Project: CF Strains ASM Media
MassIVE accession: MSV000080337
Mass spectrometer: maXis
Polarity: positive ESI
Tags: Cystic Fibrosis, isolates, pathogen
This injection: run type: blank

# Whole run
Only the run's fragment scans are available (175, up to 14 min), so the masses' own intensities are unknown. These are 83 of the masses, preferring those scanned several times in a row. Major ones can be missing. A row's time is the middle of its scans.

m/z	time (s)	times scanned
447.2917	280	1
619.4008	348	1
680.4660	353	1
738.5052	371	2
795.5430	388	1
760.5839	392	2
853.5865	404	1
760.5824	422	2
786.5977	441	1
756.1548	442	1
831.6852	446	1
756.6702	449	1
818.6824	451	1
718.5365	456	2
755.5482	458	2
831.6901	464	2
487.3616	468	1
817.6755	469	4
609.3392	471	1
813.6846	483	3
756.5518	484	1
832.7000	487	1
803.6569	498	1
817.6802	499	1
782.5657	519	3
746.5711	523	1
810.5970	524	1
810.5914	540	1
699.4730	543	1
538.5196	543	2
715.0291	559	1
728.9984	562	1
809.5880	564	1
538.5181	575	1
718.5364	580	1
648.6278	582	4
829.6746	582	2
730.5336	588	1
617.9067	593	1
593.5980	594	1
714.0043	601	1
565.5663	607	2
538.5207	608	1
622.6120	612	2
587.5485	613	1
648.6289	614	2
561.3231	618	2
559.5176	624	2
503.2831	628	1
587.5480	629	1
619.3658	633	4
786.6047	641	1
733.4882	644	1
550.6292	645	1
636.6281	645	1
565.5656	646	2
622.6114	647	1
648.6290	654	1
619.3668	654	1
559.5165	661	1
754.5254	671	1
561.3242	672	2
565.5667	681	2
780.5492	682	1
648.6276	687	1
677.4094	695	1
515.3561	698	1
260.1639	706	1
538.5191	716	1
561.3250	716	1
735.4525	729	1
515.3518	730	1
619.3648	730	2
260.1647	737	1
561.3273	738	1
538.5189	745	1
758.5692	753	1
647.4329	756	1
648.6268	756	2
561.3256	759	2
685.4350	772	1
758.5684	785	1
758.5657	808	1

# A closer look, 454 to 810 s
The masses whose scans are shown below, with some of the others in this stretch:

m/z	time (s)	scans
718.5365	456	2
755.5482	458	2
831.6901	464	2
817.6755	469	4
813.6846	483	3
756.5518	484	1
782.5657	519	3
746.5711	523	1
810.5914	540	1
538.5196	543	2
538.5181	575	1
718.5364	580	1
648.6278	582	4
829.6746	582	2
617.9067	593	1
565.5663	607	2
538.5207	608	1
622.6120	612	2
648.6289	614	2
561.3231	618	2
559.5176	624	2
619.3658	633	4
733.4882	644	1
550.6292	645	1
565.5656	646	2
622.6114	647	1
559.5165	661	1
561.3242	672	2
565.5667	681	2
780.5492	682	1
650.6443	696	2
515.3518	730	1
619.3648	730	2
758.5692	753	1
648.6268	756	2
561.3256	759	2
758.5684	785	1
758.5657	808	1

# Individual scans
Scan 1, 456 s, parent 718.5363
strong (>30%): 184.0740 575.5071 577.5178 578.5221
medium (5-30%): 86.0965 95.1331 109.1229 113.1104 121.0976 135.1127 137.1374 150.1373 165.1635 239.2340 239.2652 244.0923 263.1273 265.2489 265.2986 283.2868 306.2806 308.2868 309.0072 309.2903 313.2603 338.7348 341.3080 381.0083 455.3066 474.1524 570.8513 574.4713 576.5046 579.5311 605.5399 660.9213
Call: The ion is C39H77NO8P+. Class: Glycerophospholipids.
Fragment ions:
577.5178 C37H69O4+
575.5071 C37H67O4+
306.2806 C20H36NO+
263.1273 C15H19O4+
165.1635 C12H21+
86.0965 C5H12N+

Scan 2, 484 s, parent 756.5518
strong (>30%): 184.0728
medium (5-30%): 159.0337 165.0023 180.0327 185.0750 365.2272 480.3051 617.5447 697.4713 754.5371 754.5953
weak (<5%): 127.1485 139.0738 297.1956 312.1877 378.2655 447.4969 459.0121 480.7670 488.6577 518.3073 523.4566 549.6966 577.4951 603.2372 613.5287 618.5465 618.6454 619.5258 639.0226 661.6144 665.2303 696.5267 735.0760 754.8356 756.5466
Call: PC 34:3, C42H78NO8P, [M+H]+; phosphatidylcholine by its class-specific fragments.
Fragment ions:
756.5466 C42H79NO8P+ precursor
480.3051 C23H47NO7P+
127.1485 C9H19+

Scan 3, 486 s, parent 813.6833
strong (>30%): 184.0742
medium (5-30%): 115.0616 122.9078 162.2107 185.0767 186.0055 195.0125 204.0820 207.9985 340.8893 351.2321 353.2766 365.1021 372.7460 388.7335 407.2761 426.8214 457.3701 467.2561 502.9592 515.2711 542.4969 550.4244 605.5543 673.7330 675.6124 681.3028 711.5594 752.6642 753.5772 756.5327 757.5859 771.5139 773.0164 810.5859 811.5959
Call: [M+H]+ of SM 42:2;O2, C47H93N2O6P (rule-based lipid annotation).
Fragment ions:
675.6124 C39H84N2O4P+
673.7330 C46H93N2+
550.4244 C29H61NO6P+
204.0820 C15H10N+

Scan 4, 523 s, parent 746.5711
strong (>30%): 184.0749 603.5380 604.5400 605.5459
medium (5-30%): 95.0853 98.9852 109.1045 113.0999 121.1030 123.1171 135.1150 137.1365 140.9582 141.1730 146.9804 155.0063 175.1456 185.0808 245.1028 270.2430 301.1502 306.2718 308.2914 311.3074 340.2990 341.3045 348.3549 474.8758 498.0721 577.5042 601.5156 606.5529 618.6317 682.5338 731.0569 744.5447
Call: The ion is C41H81NO8P+. Class: Glycerophospholipids.
Fragment ions:
682.5338 C36H77NO8P+
604.5400 C35H75NO4P+
603.5380 C39H71O4+
341.3045 C21H41O3+
340.2990 C24H38N+
270.2430 C16H32NO2+
140.9582 CH2O6P+
123.1171 C9H15+
98.9852 H4O4P+
95.0853 C7H11+

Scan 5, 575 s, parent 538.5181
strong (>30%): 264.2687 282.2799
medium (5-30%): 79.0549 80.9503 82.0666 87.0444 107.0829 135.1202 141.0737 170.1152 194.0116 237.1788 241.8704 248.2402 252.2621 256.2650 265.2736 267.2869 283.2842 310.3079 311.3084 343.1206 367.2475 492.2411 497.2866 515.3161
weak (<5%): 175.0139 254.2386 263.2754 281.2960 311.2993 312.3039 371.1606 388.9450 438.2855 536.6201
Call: Cer 18:1;O2/16:0, C34H67NO3, [M+H]+; ceramide by its class-specific fragments.
Fragment ions:
310.3079 C20H40NO+
282.2799 C18H36NO+
264.2687 C18H34N+
263.2754 C19H35+
256.2650 C16H34NO+
87.0444 C4H7O2+
79.0549 C6H7+

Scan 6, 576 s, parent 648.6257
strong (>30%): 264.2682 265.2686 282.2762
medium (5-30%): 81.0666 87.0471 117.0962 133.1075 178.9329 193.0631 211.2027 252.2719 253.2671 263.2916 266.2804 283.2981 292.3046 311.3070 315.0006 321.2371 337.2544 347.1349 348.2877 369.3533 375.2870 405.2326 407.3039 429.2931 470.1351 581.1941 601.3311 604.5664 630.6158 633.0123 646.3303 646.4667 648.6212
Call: Fragments are those of a ceramide. Mass fits Cer 18:1;O2/24:1, C42H81NO3, as [M+H]+.
Fragment ions:
630.6158 C42H80NO2+
604.5664 C39H74NO3+
348.2877 C22H38NO2+
283.2981 C19H39O+
264.2682 C18H34N+

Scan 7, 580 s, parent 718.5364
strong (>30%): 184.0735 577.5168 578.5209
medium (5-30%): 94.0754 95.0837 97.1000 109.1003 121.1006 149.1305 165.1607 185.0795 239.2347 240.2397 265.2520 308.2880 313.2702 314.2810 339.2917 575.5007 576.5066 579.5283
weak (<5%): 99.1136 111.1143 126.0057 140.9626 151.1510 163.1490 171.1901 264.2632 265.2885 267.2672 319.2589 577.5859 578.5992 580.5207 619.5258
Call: The ion is C39H77NO8P+. Class: Glycerophospholipids.
Fragment ions:
619.5258 C39H71O5+
577.5168 C37H69O4+
575.5007 C37H67O4+
267.2672 C18H35O+
265.2885 C19H37+
265.2520 C18H33O+
163.1490 C12H19+
121.1006 C9H13+
109.1003 C8H13+
97.1000 C7H13+

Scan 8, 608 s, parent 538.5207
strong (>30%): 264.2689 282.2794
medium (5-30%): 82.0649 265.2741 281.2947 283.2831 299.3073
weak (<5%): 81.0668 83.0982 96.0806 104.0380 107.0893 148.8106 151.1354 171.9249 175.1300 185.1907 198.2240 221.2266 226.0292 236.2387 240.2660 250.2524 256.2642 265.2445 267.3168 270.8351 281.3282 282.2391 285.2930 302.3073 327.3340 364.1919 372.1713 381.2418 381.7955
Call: Cer 18:1;O2/16:0, C34H67NO3, [M+H]+; ceramide by its class-specific fragments.
Fragment ions:
282.2794 C18H36NO+
264.2689 C18H34N+
96.0806 C6H10N+
82.0649 C5H8N+

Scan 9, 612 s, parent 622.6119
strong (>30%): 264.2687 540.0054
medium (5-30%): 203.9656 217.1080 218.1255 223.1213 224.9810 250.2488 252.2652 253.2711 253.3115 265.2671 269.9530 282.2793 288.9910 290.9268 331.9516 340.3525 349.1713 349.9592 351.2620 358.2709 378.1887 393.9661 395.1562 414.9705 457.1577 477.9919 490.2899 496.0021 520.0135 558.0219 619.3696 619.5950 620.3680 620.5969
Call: Fragments are those of a ceramide. Mass fits Cer 18:1;O2/22:0, C40H79NO3, as [M+H]+.
Fragment ions:
282.2793 C18H36NO+
264.2687 C18H34N+

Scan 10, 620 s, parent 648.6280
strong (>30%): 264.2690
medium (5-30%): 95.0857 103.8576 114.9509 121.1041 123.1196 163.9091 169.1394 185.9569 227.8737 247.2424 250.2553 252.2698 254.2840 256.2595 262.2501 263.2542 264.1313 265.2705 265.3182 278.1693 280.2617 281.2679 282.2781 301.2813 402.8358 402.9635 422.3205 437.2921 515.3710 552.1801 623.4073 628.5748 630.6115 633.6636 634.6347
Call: Fragments are those of a ceramide. Mass fits Cer 18:1;O2/24:1, C42H81NO3, as [M+H]+. Double-bond positions are not determined.
Fragment ions:
282.2781 C18H36NO+
280.2617 C18H34NO+
264.2690 C18H34N+
254.2840 C17H36N+
252.2698 C17H34N+
247.2424 C18H31+
95.0857 C7H11+

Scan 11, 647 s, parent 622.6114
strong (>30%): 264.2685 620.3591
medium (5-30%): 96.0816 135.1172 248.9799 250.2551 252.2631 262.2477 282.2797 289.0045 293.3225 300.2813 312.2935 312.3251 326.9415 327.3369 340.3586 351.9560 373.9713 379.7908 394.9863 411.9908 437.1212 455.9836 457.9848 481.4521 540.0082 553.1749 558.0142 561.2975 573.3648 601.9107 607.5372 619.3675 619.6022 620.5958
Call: Cer 18:1;O2/22:0, C40H79NO3, [M+H]+; ceramide by its class-specific fragments. Double-bond positions are not determined.
Fragment ions:
340.3586 C22H46NO+
312.3251 C20H42NO+
293.3225 C21H41+
282.2797 C18H36NO+
264.2685 C18H34N+
250.2551 C17H32N+
135.1172 C10H15+
96.0816 C6H10N+

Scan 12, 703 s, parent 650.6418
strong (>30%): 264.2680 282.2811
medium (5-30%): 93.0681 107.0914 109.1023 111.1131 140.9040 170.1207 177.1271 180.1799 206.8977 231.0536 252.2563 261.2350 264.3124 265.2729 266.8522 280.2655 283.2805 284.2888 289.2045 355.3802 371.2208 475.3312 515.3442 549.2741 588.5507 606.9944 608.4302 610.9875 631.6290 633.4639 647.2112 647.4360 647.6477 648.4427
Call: Lipid: Cer 18:1;O2/24:0 (C42H83NO3, [M+H]+).
Fragment ions:
282.2811 C18H36NO+
280.2655 C18H34NO+
264.2680 C18H34N+
177.1271 C12H17O+
109.1023 C8H13+

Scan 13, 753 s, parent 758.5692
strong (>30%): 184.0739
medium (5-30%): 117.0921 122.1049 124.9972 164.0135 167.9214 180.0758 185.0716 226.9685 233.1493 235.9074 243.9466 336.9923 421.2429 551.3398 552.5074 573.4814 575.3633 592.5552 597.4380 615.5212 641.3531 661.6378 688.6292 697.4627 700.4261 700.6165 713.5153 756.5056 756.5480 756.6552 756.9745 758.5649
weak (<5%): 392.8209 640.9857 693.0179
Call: Level 3: PC 34:2 | C42H80NO8P | [M+H]+.
Fragment ions:
758.5649 C42H81NO8P+ precursor
713.5153 C40H74O8P+
117.0921 C6H13O2+

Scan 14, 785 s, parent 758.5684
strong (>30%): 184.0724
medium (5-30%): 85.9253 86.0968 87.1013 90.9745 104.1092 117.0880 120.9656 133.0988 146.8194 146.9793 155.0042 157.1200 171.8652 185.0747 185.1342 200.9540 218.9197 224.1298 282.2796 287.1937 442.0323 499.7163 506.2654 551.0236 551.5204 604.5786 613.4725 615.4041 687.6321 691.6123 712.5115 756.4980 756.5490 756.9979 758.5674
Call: Ion C42H81NO8P+, likely [M+H]+ of C42H80NO8P; structure open. Class: Glycerophospholipids.
Fragment ions:
758.5674 C42H81NO8P+ precursor
615.4041 C33H60O8P+
551.5204 C39H67O+
282.2796 C18H36NO+
224.1298 C12H18NO3+
86.0968 C5H12N+

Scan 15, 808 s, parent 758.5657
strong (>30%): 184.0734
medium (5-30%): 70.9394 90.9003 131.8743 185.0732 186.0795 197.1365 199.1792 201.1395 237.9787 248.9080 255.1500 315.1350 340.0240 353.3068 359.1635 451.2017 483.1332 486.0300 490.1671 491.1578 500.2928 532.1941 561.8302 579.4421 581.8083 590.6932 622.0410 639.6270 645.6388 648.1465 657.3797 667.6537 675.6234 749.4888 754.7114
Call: Lipid: PC 34:2 (C42H80NO8P, [M+H]+).
Fragment ions:
353.3068 C22H41O3+
315.1350 C15H24O5P+

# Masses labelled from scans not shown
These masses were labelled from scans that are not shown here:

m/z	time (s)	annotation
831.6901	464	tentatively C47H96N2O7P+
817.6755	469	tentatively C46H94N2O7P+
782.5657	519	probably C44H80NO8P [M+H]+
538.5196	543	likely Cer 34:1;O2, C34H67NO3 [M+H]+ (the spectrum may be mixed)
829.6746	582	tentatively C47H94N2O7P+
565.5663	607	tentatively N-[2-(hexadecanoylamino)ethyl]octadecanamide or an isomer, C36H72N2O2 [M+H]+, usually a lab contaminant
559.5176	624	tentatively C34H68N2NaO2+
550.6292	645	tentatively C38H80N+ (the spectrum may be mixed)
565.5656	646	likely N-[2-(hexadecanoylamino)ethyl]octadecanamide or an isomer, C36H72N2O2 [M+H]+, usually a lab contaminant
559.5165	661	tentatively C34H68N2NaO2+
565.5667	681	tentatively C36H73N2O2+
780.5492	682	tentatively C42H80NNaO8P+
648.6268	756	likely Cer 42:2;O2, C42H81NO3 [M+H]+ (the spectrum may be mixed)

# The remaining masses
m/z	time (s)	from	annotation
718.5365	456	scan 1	C39H77NO8P+
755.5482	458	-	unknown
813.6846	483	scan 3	SM 42:2;O2, C47H93N2O6P [M+H]+
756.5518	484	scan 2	PC 34:3, C42H78NO8P [M+H]+
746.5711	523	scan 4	C41H81NO8P+
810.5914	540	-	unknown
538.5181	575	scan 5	Cer 18:1;O2/16:0, C34H67NO3 [M+H]+
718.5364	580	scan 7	C39H77NO8P+
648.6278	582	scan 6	Cer 18:1;O2/24:1, C42H81NO3 [M+H]+
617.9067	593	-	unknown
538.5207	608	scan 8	Cer 18:1;O2/16:0, C34H67NO3 [M+H]+
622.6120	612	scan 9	Cer 18:1;O2/22:0, C40H79NO3 [M+H]+
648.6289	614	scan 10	Cer 18:1;O2/24:1, C42H81NO3 [M+H]+
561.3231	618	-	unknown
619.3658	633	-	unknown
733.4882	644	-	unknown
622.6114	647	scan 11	Cer 18:1;O2/22:0, C40H79NO3 [M+H]+
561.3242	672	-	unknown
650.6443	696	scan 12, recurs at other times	Cer 18:1;O2/24:0, C42H83NO3 [M+H]+ (perhaps background, or a peak's tail)
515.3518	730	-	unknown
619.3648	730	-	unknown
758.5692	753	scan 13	PC 34:2, C42H80NO8P [M+H]+
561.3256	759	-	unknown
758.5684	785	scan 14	probably C42H80NO8P [M+H]+
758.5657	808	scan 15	PC 34:2, C42H80NO8P [M+H]+